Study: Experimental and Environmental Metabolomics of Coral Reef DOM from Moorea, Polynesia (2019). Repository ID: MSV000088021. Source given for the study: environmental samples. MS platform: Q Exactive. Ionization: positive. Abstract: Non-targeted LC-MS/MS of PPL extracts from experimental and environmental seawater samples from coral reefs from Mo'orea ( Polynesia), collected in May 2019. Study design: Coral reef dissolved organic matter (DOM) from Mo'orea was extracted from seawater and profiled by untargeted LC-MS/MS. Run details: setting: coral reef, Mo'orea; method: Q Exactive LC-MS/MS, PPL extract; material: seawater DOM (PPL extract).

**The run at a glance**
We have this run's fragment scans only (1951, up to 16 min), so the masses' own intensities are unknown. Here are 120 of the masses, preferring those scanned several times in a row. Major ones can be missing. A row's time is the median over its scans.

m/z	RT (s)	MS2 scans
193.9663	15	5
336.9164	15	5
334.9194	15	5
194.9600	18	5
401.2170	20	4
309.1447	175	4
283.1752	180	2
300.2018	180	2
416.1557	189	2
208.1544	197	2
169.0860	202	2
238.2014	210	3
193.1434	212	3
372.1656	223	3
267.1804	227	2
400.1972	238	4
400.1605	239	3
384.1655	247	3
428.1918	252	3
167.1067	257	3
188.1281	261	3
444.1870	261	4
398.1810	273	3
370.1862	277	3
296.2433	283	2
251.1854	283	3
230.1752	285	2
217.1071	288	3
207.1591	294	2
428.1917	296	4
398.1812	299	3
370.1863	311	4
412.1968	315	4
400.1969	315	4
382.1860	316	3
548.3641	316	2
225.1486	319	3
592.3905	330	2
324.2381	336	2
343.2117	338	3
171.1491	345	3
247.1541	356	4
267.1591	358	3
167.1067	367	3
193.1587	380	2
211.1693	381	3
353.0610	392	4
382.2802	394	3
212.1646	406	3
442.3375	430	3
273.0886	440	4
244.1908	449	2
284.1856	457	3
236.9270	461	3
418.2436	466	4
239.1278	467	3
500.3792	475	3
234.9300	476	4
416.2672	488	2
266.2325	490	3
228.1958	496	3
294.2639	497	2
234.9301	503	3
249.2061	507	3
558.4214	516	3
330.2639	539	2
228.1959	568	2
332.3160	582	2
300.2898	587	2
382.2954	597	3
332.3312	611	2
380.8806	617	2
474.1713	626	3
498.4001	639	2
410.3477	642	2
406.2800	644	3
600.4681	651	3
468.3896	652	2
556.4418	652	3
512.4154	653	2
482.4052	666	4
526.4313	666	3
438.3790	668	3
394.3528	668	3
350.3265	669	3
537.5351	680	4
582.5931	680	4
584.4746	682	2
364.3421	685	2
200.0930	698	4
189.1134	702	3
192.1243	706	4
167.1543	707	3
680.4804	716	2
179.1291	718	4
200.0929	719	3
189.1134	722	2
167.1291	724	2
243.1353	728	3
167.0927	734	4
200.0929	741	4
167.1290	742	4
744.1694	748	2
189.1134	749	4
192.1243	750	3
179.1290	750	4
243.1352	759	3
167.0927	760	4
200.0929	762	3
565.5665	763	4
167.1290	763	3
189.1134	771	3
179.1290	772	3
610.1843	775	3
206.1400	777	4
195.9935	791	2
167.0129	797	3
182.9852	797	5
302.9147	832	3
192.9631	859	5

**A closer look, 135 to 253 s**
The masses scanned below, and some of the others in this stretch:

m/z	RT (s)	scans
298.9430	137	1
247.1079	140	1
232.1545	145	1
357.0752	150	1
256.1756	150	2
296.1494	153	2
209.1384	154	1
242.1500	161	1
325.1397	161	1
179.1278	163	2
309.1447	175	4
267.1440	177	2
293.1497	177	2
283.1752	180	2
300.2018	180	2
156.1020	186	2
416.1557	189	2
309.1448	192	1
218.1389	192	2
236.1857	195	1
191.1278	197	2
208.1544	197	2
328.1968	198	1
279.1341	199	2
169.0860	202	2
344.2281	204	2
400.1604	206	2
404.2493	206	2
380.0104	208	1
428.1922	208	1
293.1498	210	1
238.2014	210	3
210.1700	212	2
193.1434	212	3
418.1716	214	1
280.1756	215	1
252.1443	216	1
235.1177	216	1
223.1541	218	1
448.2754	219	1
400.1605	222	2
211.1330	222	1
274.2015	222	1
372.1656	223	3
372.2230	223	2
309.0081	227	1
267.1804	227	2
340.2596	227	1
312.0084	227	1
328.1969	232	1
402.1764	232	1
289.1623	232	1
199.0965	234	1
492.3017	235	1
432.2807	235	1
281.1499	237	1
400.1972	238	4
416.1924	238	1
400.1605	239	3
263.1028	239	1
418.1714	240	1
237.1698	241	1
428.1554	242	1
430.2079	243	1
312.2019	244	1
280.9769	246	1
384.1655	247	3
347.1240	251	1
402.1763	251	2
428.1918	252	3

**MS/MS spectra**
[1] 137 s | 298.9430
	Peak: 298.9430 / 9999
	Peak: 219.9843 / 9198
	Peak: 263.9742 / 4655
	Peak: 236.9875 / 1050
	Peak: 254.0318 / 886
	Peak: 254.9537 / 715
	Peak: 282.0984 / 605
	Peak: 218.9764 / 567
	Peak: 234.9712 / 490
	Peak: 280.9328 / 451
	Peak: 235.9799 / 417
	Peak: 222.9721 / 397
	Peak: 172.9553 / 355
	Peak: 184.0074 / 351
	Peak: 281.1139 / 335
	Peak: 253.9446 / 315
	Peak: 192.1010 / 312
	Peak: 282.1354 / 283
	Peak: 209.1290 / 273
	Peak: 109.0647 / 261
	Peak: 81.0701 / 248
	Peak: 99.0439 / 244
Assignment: Best ion formula, uncertain: C13H6Cl3O2+.
Annotated peaks:
  218.9764 C12H5Cl2+ (loss of CHClO2)
  219.9843 C12H6Cl2+•
  222.9721 C11H5Cl2O+ (loss of C2HClO)
  234.9712 C12H5Cl2O+ (loss of CHClO)
  254.9537 C12H6Cl3+ (loss of CO2)
  263.9742 C13H6Cl2O2+•
  280.9328 C13H4Cl3O+ (loss of H2O)
  298.9430 C13H6Cl3O2+ precursor

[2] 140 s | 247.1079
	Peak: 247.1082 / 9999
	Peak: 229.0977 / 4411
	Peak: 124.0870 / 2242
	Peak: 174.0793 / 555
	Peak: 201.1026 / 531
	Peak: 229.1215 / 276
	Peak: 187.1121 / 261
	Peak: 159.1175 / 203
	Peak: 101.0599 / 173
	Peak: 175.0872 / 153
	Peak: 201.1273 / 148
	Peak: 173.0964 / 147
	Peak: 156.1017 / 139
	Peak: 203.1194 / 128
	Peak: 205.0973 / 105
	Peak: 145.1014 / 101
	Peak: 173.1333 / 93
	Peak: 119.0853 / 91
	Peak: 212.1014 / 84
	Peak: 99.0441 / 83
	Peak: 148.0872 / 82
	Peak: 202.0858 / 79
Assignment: C13H15N2O3+; most likely C13H14N2O3 as [M+H]+. No structure assigned.
Annotated peaks:
  159.1175 C12H15+ (loss of CN2O3)
  174.0793 C10H10N2O+•
  201.1026 C12H13N2O+ (loss of CH2O2)
  229.0977 C13H13N2O2+ (loss of H2O)
  247.1082 C13H15N2O3+ precursor

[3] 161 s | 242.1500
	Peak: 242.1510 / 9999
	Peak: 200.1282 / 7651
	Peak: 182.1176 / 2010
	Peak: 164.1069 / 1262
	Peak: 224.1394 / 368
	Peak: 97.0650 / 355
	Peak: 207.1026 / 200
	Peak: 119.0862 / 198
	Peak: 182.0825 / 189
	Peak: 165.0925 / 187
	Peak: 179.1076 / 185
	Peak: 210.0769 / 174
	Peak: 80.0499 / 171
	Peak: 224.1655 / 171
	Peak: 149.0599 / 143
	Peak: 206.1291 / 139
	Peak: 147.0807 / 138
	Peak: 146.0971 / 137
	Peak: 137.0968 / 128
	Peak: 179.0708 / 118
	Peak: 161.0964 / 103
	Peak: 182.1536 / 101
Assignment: C11H20N3O3+; most likely C11H19N3O3 as [M+H]+. No structure assigned.
Ranked candidates for C11H19N3O3 [M+H]+:
  0.11 CC1(O)CC2CNC(=N)NC2(C)C(=O)CC1O
  0.09 CC12CC3CNC(=N)NC3(C)C(O)(CC1O)O2
  0.80 none of these
Annotated peaks:
  97.0650 C6H9O+ (loss of C5H11N3O2)
  164.1069 C10H14NO+ (loss of CH6N2O2)
  182.1176 C10H16NO2+ (loss of CH4N2O)
  200.1282 C10H18NO3+ (loss of CH2N2)
  224.1394 C11H18N3O2+ (loss of H2O)
  242.1510 C11H20N3O3+ precursor

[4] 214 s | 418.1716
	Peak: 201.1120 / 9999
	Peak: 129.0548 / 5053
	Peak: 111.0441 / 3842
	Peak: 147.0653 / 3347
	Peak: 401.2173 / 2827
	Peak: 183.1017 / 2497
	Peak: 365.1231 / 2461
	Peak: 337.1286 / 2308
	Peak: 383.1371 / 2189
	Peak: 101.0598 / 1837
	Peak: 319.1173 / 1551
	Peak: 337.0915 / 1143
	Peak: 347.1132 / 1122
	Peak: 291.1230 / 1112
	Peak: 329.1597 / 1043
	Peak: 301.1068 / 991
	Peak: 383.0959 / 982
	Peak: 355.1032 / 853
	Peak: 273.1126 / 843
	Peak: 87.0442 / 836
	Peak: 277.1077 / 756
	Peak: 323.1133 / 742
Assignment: C18H28NO10+; most likely C18H24O10 as [M+NH4]+. No structure assigned. A better scan would help confirm this.
Annotated peaks:
  87.0442 C4H7O2+
  101.0598 C5H9O2+
  111.0441 C6H7O2+
  129.0548 C6H9O3+
  147.0653 C6H11O4+
  183.1017 C10H15O3+
  201.1120 C10H17O4+
  273.1126 C16H17O4+
  277.1077 C15H17O5+
  291.1230 C16H19O5+
  301.1068 C17H17O5+
  319.1173 C17H19O6+
  323.1133 C16H19O7+
  329.1597 C16H25O7+ (loss of C2H3NO3)
  337.0915 C16H17O8+
  337.1286 C17H21O7+
  347.1132 C18H19O7+
  355.1032 C16H19O9+
  365.1231 C18H21O8+ (loss of 2 H2O + NH3)

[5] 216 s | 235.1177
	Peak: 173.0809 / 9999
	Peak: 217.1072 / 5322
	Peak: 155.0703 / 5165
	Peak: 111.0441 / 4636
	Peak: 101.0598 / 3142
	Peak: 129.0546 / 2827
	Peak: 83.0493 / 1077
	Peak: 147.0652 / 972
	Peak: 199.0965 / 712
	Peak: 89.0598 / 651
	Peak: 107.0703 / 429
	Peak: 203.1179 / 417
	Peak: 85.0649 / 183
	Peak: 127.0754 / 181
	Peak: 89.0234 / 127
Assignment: [M+H]+ of C10H18O6; best candidate, uncertain: 6-[2-(2-hydroxyethoxy)ethoxy]-6-oxohexanoic acid, O=C(O)CCCCC(=O)OCCOCCO. Class: Hydroxy acids and derivatives.
Ranked candidates for C10H18O6 [M+H]+:
  0.53 6-[2-(2-hydroxyethoxy)ethoxy]-6-oxohexanoic acid, O=C(O)CCCCC(=O)OCCOCCO
  0.18 bis(2-hydroxyethyl) hexanedioate, O=C(CCCCC(=O)OCCO)OCCO
  0.29 none of these
Annotated peaks:
  83.0493 C5H7O+ (loss of C5H12O5)
  89.0598 C4H9O2+ (loss of C6H10O4)
  101.0598 C5H9O2+ (loss of C5H10O4)
  107.0703 C4H11O3+ (loss of C6H8O3)
  111.0441 C6H7O2+
  129.0546 C6H9O3+ (loss of C4H10O3)
  147.0652 C6H11O4+ (loss of C4H8O2)
  155.0703 C8H11O3+
  173.0809 C8H13O4+ (loss of C2H6O2)
  199.0965 C10H15O4+ (loss of 2 H2O)
  217.1072 C10H17O5+ (loss of H2O)

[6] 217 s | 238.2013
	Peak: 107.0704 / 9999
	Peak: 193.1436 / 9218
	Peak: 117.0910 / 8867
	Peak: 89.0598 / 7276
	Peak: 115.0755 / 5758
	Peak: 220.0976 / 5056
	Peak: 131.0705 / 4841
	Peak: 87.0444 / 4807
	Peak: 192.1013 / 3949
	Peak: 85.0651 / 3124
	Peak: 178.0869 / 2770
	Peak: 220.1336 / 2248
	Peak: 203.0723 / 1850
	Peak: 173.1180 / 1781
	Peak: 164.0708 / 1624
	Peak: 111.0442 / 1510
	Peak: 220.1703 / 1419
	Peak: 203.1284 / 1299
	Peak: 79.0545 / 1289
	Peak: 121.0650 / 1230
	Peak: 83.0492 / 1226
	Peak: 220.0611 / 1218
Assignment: C11H28NO4+; most likely C11H24O4 as [M+NH4]+. No structure assigned. A better scan would help confirm this.
Annotated peaks:
  79.0545 C6H7+
  83.0492 C5H7O+
  85.0651 C5H9O+
  87.0444 C4H7O2+
  89.0598 C4H9O2+
  107.0704 C4H11O3+ (loss of C7H17NO)
  115.0755 C6H11O2+
  117.0910 C6H13O2+
  193.1436 C9H21O4+ (loss of C2H7N)

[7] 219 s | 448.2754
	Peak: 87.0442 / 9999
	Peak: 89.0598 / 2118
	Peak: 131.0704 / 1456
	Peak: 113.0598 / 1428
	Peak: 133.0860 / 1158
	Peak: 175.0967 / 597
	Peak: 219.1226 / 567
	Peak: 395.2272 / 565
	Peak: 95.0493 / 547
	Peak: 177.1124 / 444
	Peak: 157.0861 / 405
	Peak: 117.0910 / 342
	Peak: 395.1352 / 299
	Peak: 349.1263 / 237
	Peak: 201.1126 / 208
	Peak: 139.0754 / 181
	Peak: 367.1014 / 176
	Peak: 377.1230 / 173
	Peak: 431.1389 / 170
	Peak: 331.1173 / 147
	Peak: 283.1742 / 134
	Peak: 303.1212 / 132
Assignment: Best ion formula, uncertain: C18H42NO11+.
Annotated peaks:
  87.0442 C4H7O2+
  89.0598 C4H9O2+
  95.0493 C6H7O+
  113.0598 C6H9O2+
  131.0704 C6H11O3+
  133.0860 C6H13O3+
  157.0861 C8H13O3+
  175.0967 C8H15O4+
  177.1124 C8H17O4+
  219.1226 C10H19O5+
  395.2272 C18H35O9+ (loss of 2 H2O + NH3)

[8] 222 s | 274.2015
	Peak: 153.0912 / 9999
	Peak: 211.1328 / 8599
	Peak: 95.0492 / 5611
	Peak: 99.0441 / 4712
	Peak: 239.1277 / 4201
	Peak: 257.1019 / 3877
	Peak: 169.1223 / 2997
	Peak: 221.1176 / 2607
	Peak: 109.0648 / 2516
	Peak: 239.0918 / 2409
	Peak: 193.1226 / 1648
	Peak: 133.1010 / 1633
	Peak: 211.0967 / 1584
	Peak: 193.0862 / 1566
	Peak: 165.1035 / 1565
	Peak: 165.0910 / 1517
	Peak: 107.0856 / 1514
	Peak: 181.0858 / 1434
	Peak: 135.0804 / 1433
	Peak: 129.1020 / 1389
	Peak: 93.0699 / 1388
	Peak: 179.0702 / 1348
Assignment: Composition C14H28NO4+; not identified further. A better scan would help confirm this.

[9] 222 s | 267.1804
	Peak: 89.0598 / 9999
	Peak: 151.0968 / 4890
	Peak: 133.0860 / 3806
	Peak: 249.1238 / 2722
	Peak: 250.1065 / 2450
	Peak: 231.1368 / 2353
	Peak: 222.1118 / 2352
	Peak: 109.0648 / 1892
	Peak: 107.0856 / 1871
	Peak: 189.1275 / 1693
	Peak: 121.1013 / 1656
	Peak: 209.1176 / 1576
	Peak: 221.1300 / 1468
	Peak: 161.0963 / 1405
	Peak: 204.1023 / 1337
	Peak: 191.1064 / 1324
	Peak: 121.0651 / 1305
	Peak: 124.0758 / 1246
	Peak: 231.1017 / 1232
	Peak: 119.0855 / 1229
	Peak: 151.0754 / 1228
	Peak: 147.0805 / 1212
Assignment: C12H27O6+; most likely C12H26O6 as [M+H]+. No structure assigned.
Annotated peaks:
  89.0598 C4H9O2+ (loss of C8H18O4)
  107.0856 C8H11+
  109.0648 C7H9O+
  119.0855 C9H11+
  121.0651 C8H9O+
  121.1013 C9H13+
  133.0860 C6H13O3+ (loss of C6H14O3)
  151.0754 C9H11O2+
  151.0968 C6H15O4+ (loss of C6H12O2)

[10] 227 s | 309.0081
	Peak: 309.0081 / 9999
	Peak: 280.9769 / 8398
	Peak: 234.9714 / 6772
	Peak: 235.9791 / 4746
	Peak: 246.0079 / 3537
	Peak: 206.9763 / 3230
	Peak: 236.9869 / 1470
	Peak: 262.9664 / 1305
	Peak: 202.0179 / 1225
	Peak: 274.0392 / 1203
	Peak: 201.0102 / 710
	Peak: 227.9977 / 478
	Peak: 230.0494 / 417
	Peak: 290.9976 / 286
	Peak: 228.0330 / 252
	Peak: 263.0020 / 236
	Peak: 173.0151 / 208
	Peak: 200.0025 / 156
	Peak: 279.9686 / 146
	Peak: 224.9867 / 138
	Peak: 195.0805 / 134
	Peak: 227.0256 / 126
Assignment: Reads as iron adduct ion (FeC15H11NO3+).

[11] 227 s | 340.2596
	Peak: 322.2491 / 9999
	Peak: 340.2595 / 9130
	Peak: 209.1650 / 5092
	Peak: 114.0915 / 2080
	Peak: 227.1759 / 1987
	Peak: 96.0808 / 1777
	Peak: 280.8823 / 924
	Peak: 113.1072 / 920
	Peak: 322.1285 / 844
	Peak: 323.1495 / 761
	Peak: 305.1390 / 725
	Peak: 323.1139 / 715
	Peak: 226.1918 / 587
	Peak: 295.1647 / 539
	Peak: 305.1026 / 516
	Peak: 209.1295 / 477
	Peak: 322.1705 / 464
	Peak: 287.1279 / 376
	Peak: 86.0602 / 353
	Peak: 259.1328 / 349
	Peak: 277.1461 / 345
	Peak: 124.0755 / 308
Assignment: [M+H]+ of C18H33N3O3; best candidate, uncertain: O=C1CCCCCNC(=O)CCCCCNC(=O)CCCCCN1. Class: Lactams.
Ranked candidates:
  0.67 O=C1CCCCCNC(=O)CCCCCNC(=O)CCCCCN1 as [M+H]+
  0.03 6-[6-(6-aminohexanoylamino)hexanoylamino]hexanoic acid, NCCCCCC(=O)NCCCCCC(=O)NCCCCCC(=O)O as [M+H-H2O]+
  0.30 none of these
Annotated peaks:
  96.0808 C6H10N+
  113.1072 C6H13N2+
  114.0915 C6H12NO+
  209.1295 C11H17N2O2+ (loss of C7H17NO)
  209.1650 C12H21N2O+ (loss of C6H13NO2)
  226.1918 C12H24N3O+ (loss of C6H10O2)
  227.1759 C12H23N2O2+ (loss of C6H11NO)
  322.2491 C18H32N3O2+ (loss of H2O)
  340.2595 C18H34N3O3+ precursor

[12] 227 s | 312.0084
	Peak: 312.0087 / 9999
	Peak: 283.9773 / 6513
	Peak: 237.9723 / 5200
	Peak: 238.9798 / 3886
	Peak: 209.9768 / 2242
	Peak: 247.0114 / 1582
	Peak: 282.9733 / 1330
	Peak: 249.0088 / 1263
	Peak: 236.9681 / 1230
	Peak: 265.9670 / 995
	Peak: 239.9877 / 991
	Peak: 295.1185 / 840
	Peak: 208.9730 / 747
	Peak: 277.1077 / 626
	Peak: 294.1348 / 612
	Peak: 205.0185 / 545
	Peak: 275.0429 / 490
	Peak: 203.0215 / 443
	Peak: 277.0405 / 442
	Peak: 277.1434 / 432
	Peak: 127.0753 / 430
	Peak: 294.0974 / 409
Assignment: Neutral losses: C2H4 to 283.9773, C2H6O to 265.9670. Formula candidates: C13H11ClNO4S+ 0.17.

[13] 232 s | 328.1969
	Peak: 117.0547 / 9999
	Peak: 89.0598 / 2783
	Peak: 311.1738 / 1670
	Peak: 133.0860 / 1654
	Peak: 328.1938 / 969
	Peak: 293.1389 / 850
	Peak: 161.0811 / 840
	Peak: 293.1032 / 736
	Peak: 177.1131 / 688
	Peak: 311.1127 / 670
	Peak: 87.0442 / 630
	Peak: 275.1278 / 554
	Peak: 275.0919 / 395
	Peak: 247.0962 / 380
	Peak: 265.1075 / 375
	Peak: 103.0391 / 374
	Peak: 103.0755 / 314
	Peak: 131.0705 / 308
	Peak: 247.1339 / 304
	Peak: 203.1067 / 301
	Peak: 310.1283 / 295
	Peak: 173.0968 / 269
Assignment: [M+NH4]+ of C13H26O8; a weak lead is COC(=O)COCCOCCOCCOCCOCCO or something close to it.
Ranked candidates for C13H26O8 [M+NH4]+:
  0.24 COC(=O)COCCOCCOCCOCCOCCO
  0.76 none of these
Annotated peaks:
  87.0442 C4H7O2+
  89.0598 C4H9O2+
  117.0547 C5H9O3+
  133.0860 C6H13O3+ (loss of C7H17NO5)
  161.0811 C7H13O4+
  177.1131 C8H17O4+ (loss of C5H13NO4)
  328.1938 C13H30NO8+ precursor

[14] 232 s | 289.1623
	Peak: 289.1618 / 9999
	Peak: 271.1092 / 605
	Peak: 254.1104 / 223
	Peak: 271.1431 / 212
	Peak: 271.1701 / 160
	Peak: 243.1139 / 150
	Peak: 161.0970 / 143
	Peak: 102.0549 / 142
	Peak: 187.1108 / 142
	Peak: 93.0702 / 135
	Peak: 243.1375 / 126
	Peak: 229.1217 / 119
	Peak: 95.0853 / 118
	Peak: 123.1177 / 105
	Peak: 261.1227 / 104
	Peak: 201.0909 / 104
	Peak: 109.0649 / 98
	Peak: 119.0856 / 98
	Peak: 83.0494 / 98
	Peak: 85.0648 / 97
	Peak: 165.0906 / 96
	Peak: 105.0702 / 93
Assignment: Composition C12H26NaO6+; not identified further. This ion alone may not settle the call.

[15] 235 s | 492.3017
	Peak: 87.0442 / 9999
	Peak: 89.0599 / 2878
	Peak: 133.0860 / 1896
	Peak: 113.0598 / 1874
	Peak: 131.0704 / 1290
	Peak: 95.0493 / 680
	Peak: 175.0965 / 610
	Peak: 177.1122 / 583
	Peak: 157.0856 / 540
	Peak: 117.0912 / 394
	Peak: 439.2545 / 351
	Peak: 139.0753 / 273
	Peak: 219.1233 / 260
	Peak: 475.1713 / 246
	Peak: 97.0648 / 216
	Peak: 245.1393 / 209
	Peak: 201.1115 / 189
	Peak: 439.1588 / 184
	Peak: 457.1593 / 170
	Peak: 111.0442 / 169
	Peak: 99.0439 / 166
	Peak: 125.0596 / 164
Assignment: [M+NH4]+ of C20H42O12; a weak lead is OCCOCCOCCOCCOCCOOCCOCCOCCOCCOCCO or something close to it. Class: Organooxygen compounds.
Ranked candidates for C20H42O12 [M+NH4]+:
  0.20 OCCOCCOCCOCCOCCOOCCOCCOCCOCCOCCO
  0.80 none of these
Annotated peaks:
  87.0442 C4H7O2+
  89.0599 C4H9O2+
  95.0493 C6H7O+
  113.0598 C6H9O2+
  131.0704 C6H11O3+
  133.0860 C6H13O3+
  157.0856 C8H13O3+
  175.0965 C8H15O4+
  177.1122 C8H17O4+

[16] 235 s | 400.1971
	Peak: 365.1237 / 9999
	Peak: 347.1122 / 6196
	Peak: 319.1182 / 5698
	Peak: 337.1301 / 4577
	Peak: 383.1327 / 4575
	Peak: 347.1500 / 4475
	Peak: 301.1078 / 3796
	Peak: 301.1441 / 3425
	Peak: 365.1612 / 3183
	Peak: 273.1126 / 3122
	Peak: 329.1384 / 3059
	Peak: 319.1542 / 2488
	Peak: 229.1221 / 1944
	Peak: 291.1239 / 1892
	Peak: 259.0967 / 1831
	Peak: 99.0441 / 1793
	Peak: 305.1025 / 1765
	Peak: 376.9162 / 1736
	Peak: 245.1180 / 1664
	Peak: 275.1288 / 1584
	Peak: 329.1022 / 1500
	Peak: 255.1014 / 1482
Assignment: C19H30NO8+; most likely C19H26O8 as [M+NH4]+. No structure assigned.
Annotated peaks:
  99.0441 C5H7O2+
  255.1014 C16H15O3+
  273.1126 C16H17O4+
  275.1288 C16H19O4+
  301.1078 C17H17O5+
  301.1441 C18H21O4+
  305.1025 C16H17O6+
  319.1182 C17H19O6+
  319.1542 C18H23O5+
  329.1384 C19H21O5+
  347.1500 C19H23O6+ (loss of 2 H2O + NH3)

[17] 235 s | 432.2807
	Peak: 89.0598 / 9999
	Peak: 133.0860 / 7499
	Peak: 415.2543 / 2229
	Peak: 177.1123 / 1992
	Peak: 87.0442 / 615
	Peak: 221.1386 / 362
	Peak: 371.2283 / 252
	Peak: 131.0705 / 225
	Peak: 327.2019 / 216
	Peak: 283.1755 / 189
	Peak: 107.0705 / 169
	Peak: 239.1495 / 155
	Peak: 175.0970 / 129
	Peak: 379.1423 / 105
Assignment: Likely Nonaethylene glycol, OCCOCCOCCOCCOCCOCCOCCOCCOCCO (C18H38O10, [M+NH4]+). Class: Organooxygen compounds.
Ranked candidates for C18H38O10 [M+NH4]+:
  0.88 Nonaethylene glycol, OCCOCCOCCOCCOCCOCCOCCOCCOCCO
  0.12 none of these
Annotated peaks:
  87.0442 C4H7O2+
  89.0598 C4H9O2+ (piece *CCOCCO)
  133.0860 C6H13O3+ (piece *CCOCCOCCO)
  177.1123 C8H17O4+ (piece *CCOCCOCCOCCO)
  415.2543 C18H39O10+ (loss of NH3)

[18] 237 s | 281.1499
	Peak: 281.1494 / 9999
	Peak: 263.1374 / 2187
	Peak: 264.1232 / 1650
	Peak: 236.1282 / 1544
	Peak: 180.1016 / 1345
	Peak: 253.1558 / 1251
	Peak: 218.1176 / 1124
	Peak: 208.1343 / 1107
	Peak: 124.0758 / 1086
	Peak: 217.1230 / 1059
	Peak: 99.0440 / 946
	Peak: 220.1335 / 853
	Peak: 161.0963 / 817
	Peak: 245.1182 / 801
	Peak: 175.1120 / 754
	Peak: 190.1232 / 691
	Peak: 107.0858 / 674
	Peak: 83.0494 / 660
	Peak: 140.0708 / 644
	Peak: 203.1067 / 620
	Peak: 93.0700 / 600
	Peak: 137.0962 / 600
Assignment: Best ion formula, uncertain: C14H21N2O4+. A better scan would help confirm this.
Annotated peaks:
  83.0494 C5H7O+ (loss of C9H14N2O3)
  93.0700 C7H9+ (loss of C7H12N2O4)
  99.0440 C5H7O2+ (loss of C9H14N2O2)
  107.0858 C8H11+ (loss of C6H10N2O4)
  124.0758 C7H10NO+ (loss of C7H11NO3)
  137.0962 C9H13O+ (loss of C5H8N2O3)
  140.0708 C7H10NO2+ (loss of C7H11NO2)
  161.0963 C11H13O+ (loss of C3H8N2O3)
  175.1120 C12H15O+ (loss of C2H6N2O3)
  180.1016 C10H14NO2+ (loss of C4H7NO2)
  190.1232 C12H16NO+ (loss of C2H5NO3)
  203.1067 C13H15O2+ (loss of CH6N2O2)
  208.1343 C12H18NO2+ (loss of C2H3NO2)
  218.1176 C13H16NO2+ (loss of CH5NO2)
  220.1335 C13H18NO2+ (loss of CH3NO2)
  236.1282 C13H18NO3+ (loss of CH3NO)
  253.1558 C13H21N2O3+ (loss of CO)
  264.1232 C14H18NO4+ (loss of NH3)
  281.1494 C14H21N2O4+ precursor

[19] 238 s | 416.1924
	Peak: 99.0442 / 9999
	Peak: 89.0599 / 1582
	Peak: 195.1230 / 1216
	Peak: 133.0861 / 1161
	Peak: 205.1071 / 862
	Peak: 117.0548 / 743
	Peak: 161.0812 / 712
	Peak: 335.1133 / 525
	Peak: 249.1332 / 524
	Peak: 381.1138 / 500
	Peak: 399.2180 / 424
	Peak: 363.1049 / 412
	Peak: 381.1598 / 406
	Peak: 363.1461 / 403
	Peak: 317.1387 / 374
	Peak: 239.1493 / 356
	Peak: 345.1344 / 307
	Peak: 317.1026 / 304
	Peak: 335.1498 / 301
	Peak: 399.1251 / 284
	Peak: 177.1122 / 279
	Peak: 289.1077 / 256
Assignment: Best ion formula, uncertain: C19H30NO9+.
Annotated peaks:
  89.0599 C4H9O2+
  99.0442 C5H7O2+
  117.0548 C5H9O3+
  133.0861 C6H13O3+
  161.0812 C7H13O4+
  195.1230 C8H19O5+
  205.1071 C9H17O5+
  249.1332 C11H21O6+ (loss of C8H9NO3)
  335.1133 C17H19O7+

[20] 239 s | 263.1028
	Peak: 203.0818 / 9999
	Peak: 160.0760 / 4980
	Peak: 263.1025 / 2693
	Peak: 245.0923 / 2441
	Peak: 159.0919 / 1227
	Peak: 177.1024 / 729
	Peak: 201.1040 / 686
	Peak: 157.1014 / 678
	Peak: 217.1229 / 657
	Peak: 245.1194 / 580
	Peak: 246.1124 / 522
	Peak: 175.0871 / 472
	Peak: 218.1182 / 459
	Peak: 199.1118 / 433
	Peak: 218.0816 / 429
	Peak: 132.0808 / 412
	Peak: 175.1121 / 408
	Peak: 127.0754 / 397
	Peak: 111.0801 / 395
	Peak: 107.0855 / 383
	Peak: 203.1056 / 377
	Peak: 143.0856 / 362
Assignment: C13H15N2O4+; most likely C13H14N2O4 as [M+H]+. No structure assigned. Class: Indoles and derivatives.
Ranked candidates for C13H14N2O4 [M+H]+:
  0.16 O=C(O)CC(=O)NCCc1c[nH]c2ccc(O)cc12 (in silico)
  0.84 none of these
Annotated peaks:
  132.0808 C9H10N+ (loss of C4H5NO4)
  157.1014 C12H13+ (loss of CH2N2O4)
  159.0919 C10H11N2+ (loss of C3H4O4)
  160.0760 C10H10NO+ (loss of C3H5NO3)
  175.0871 C10H11N2O+ (loss of C3H4O3)
  175.1121 C12H15O+ (loss of CN2O3)
  177.1024 C10H13N2O+ (loss of C3H2O3)
  203.0818 C11H11N2O2+ (loss of C2H4O2)
  218.0816 C12H12NO3+ (loss of CH3NO)
  245.0923 C13H13N2O3+ (loss of H2O)
  263.1025 C13H15N2O4+ precursor

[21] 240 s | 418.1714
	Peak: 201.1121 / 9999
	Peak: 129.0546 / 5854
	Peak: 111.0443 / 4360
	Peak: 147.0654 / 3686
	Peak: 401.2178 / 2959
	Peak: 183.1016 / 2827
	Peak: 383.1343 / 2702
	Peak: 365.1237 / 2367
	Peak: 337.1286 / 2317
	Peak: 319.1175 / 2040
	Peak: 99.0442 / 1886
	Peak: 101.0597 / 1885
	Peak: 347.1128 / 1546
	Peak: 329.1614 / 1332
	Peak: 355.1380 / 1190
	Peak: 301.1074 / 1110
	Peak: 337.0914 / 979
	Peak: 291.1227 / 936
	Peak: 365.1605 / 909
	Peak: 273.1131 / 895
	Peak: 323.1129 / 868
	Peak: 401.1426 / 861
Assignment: C18H28NO10+; most likely C18H24O10 as [M+NH4]+. No structure assigned. A better scan would help confirm this.
Annotated peaks:
  99.0442 C5H7O2+
  101.0597 C5H9O2+
  111.0443 C6H7O2+
  129.0546 C6H9O3+
  147.0654 C6H11O4+
  183.1016 C10H15O3+
  201.1121 C10H17O4+
  273.1131 C16H17O4+
  291.1227 C16H19O5+
  301.1074 C17H17O5+
  319.1175 C17H19O6+
  323.1129 C16H19O7+
  337.0914 C16H17O8+
  337.1286 C17H21O7+
  347.1128 C18H19O7+
  355.1380 C17H23O8+ (loss of CH5NO2)
  365.1237 C18H21O8+ (loss of 2 H2O + NH3)
  383.1343 C18H23O9+ (loss of H2O + NH3)

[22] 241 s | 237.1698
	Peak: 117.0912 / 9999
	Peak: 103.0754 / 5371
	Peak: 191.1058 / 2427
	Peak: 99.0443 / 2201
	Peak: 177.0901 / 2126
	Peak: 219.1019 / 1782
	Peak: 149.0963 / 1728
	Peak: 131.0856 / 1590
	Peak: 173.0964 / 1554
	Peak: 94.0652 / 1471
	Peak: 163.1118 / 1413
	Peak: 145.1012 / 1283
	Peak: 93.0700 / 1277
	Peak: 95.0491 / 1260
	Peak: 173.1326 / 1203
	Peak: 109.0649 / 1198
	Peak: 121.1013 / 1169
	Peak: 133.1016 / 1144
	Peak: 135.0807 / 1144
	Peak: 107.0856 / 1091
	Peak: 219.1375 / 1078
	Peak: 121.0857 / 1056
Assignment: C11H25O5+; most likely C11H24O5 as [M+H]+. No structure assigned. A better scan would help confirm this.
Annotated peaks:
  93.0700 C7H9+
  95.0491 C6H7O+
  99.0443 C5H7O2+
  103.0754 C5H11O2+ (loss of C6H14O3)
  107.0856 C8H11+
  109.0649 C7H9O+
  117.0912 C6H13O2+ (loss of C5H12O3)
  121.0857 C5H13O3+ (loss of C6H12O2)
  121.1013 C9H13+
  133.1016 C10H13+
  135.0807 C9H11O+
  149.0963 C10H13O+

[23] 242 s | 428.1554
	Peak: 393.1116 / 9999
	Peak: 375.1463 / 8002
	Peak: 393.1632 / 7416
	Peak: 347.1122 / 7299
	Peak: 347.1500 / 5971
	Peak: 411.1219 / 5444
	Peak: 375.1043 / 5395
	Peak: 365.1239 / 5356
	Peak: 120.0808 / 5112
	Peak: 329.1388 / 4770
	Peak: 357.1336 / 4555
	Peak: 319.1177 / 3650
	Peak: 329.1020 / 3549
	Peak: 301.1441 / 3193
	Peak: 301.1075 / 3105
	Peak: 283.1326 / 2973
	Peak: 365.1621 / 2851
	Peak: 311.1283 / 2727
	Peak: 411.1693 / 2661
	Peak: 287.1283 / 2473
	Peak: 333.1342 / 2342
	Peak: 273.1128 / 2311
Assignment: Composition C19H26NO10+; not identified further.
Annotated peaks:
  273.1128 C16H17O4+ (loss of C3H9NO6)
  283.1326 C18H19O3+
  287.1283 C17H19O4+ (loss of C2H7NO6)
  301.1075 C17H17O5+
  301.1441 C18H21O4+ (loss of CH5NO6)
  319.1177 C17H19O6+ (loss of C2H7NO4)
  329.1020 C18H17O6+
  333.1342 C18H21O6+ (loss of CH5NO4)
  347.1122 C18H19O7+
  365.1239 C18H21O8+ (loss of CH5NO2)

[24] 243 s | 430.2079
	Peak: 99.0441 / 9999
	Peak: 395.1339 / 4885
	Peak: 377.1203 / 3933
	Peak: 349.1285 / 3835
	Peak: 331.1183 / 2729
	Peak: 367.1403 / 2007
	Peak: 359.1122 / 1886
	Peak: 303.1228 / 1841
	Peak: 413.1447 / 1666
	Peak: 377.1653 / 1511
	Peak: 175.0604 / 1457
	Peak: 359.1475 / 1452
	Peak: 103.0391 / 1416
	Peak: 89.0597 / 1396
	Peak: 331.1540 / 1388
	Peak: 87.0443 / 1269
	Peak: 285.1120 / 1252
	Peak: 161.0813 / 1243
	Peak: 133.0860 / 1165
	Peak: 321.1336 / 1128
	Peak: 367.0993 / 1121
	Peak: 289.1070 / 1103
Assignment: Reads as metal adduct ion.

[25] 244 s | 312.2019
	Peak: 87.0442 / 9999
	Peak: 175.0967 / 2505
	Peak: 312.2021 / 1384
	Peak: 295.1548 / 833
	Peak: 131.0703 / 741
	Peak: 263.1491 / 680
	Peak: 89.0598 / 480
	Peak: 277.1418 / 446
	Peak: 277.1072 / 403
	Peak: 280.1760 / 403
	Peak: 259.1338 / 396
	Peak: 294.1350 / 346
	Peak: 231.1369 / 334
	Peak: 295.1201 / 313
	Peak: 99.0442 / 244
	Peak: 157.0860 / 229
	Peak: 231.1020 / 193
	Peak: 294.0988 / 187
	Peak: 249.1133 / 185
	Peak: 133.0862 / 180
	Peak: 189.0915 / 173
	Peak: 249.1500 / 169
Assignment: C13H30NO7+; most likely C13H26O7 as [M+NH4]+. No structure assigned. A better scan would help confirm this.
Annotated peaks:
  87.0442 C4H7O2+
  89.0598 C4H9O2+
  131.0703 C6H11O3+
  263.1491 C12H23O6+
  280.1760 C12H26NO6+ (loss of CH4O)
  312.2021 C13H30NO7+ precursor

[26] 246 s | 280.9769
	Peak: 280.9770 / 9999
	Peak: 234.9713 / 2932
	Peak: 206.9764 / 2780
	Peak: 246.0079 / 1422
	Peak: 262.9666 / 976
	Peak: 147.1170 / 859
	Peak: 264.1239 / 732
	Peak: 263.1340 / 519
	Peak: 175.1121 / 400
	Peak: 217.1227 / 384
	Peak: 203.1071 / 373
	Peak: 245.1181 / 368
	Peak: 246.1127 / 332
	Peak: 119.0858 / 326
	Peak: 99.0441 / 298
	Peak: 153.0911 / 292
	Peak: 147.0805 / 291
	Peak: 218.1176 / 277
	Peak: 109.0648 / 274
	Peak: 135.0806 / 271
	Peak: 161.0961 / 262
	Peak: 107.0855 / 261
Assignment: Best ion formula, uncertain: C13H7Cl2O3+.
Annotated peaks:
  206.9764 C11H5Cl2+ (loss of C2H2O3)
  234.9713 C12H5Cl2O+ (loss of CH2O2)
  246.0079 C13H7ClO3+•
  262.9666 C13H5Cl2O2+ (loss of H2O)
  280.9770 C13H7Cl2O3+ precursor

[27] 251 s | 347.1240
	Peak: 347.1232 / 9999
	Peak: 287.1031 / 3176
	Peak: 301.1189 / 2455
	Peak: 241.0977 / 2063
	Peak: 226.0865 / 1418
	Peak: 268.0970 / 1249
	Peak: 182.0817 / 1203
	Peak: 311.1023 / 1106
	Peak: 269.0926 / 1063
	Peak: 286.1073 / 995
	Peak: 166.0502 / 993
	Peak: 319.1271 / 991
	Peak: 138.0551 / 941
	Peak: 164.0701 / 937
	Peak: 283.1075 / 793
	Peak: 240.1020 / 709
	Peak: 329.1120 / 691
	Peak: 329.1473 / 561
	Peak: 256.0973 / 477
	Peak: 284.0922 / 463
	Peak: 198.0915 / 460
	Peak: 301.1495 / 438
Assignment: C17H19N2O6+; most likely C17H18N2O6 as [M+H]+. No structure assigned.
Annotated peaks:
  138.0551 C7H8NO2+
  164.0701 C9H10NO2+ (loss of C8H9NO4)
  166.0502 C8H8NO3+ (loss of C9H11NO3)
  182.0817 C9H12NO3+ (loss of C8H7NO3)
  198.0915 C13H12NO+ (loss of C4H7NO5)
  226.0865 C14H12NO2+ (loss of C3H7NO4)
  240.1020 C15H14NO2+ (loss of C2H5NO4)
  241.0977 C14H13N2O2+ (loss of C3H6O4)
  256.0973 C15H14NO3+ (loss of C2H5NO3)
  268.0970 C16H14NO3+ (loss of CH5NO3)
  269.0926 C15H13N2O3+ (loss of C2H6O3)
  283.1075 C16H15N2O3+ (loss of CH2O2 + H2O)
  284.0922 C16H14NO4+ (loss of CH5NO2)
  286.1073 C16H16NO4+ (loss of CH3NO2)
  287.1031 C15H15N2O4+ (loss of C2H4O2)
  301.1189 C16H17N2O4+ (loss of CH2O2)
  311.1023 C17H15N2O4+ (loss of 2 H2O)
  347.1232 C17H19N2O6+ precursor

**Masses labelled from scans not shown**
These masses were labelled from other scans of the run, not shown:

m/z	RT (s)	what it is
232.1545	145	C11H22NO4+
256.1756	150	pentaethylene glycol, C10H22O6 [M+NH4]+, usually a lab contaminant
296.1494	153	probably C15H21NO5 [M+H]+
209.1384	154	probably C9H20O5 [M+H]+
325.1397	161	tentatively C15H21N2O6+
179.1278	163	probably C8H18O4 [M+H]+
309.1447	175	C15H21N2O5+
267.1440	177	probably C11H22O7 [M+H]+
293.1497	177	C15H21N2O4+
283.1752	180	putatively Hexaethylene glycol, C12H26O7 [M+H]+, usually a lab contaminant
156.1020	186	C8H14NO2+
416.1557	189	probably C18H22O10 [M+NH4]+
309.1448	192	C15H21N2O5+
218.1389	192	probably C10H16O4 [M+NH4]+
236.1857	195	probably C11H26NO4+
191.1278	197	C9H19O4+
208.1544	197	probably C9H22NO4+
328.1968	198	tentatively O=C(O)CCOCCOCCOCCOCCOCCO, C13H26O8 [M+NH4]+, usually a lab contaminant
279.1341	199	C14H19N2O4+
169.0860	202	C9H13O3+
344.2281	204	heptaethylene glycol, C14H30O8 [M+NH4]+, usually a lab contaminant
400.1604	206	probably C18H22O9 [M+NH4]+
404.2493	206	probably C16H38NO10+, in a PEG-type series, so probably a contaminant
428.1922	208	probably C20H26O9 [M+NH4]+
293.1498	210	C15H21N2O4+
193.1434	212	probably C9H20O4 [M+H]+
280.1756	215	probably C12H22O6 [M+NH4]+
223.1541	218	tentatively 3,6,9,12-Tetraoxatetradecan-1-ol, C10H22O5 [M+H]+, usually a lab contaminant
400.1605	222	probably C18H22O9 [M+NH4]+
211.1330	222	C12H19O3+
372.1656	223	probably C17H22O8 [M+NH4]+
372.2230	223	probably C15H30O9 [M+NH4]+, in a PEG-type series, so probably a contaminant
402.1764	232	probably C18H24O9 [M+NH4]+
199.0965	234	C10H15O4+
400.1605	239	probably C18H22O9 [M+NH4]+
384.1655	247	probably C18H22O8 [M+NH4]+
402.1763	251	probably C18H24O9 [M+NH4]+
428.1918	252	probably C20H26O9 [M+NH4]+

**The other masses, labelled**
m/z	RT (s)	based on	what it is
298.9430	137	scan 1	tentatively C13H6Cl3O2+
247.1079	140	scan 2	probably C13H14N2O3 [M+H]+
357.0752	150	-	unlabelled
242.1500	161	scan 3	probably C11H19N3O3 [M+H]+
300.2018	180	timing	probably [M+NH4]+ of the molecule that gives 283.1752 (putatively Hexaethylene glycol), usually a lab contaminant
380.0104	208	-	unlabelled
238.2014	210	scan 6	probably C11H24O4 [M+NH4]+
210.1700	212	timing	probably [M+NH4]+ of the molecule that gives 193.1434 (C9H20O4)
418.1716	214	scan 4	probably C18H24O10 [M+NH4]+
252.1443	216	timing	probably [M+NH4]+ of the molecule that gives 235.1177 (C10H18O6), usually a lab contaminant
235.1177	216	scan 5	tentatively 6-[2-(2-hydroxyethoxy)ethoxy]-6-oxohexanoic acid, C10H18O6 [M+H]+, usually a lab contaminant
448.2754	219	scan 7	tentatively C18H42NO11+, in a PEG-type series, so probably a contaminant
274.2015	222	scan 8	probably C14H28NO4+
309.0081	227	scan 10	probably an iron adduct ion
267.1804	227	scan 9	probably C12H26O6 [M+H]+, in a PEG-type series, so probably a contaminant
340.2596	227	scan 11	tentatively O=C1CCCCCNC(=O)CCCCCNC(=O)CCCCCN1, C18H33N3O3 [M+H]+, usually a lab contaminant
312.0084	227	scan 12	unlabelled
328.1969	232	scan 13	tentatively COC(=O)COCCOCCOCCOCCOCCO or an isomer, C13H26O8 [M+NH4]+, usually a lab contaminant
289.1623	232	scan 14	probably C12H26NaO6+
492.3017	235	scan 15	tentatively OCCOCCOCCOCCOCCOOCCOCCOCCOCCOCCO or an isomer, C20H42O12 [M+NH4]+, usually a lab contaminant
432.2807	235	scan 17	likely Nonaethylene glycol, C18H38O10 [M+NH4]+, usually a lab contaminant
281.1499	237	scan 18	tentatively C14H21N2O4+
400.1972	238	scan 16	probably C19H26O8 [M+NH4]+
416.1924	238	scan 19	tentatively C19H30NO9+
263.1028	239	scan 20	probably C13H14N2O4 [M+H]+
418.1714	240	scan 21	probably C18H24O10 [M+NH4]+
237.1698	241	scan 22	probably C11H24O5 [M+H]+
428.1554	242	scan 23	C19H26NO10+
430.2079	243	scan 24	probably a metal adduct ion
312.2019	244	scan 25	probably C13H26O7 [M+NH4]+
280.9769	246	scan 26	tentatively C13H7Cl2O3+
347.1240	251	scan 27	probably C17H18N2O6 [M+H]+

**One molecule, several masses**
- At 180 s, 2 masses probably come from one molecule, putatively Hexaethylene glycol (C12H26O7), usually a lab contaminant: 283.1752 [M+H]+ and 300.2018 [M+NH4]+.
- At 212 s, 2 masses probably come from one molecule, C9H20O4: 193.1434 [M+H]+ and 210.1700 [M+NH4]+.
- At 216 s, 2 masses probably come from one molecule, tentatively 6-[2-(2-hydroxyethoxy)ethoxy]-6-oxohexanoic acid (C10H18O6), usually a lab contaminant: 235.1177 [M+H]+ and 252.1443 [M+NH4]+.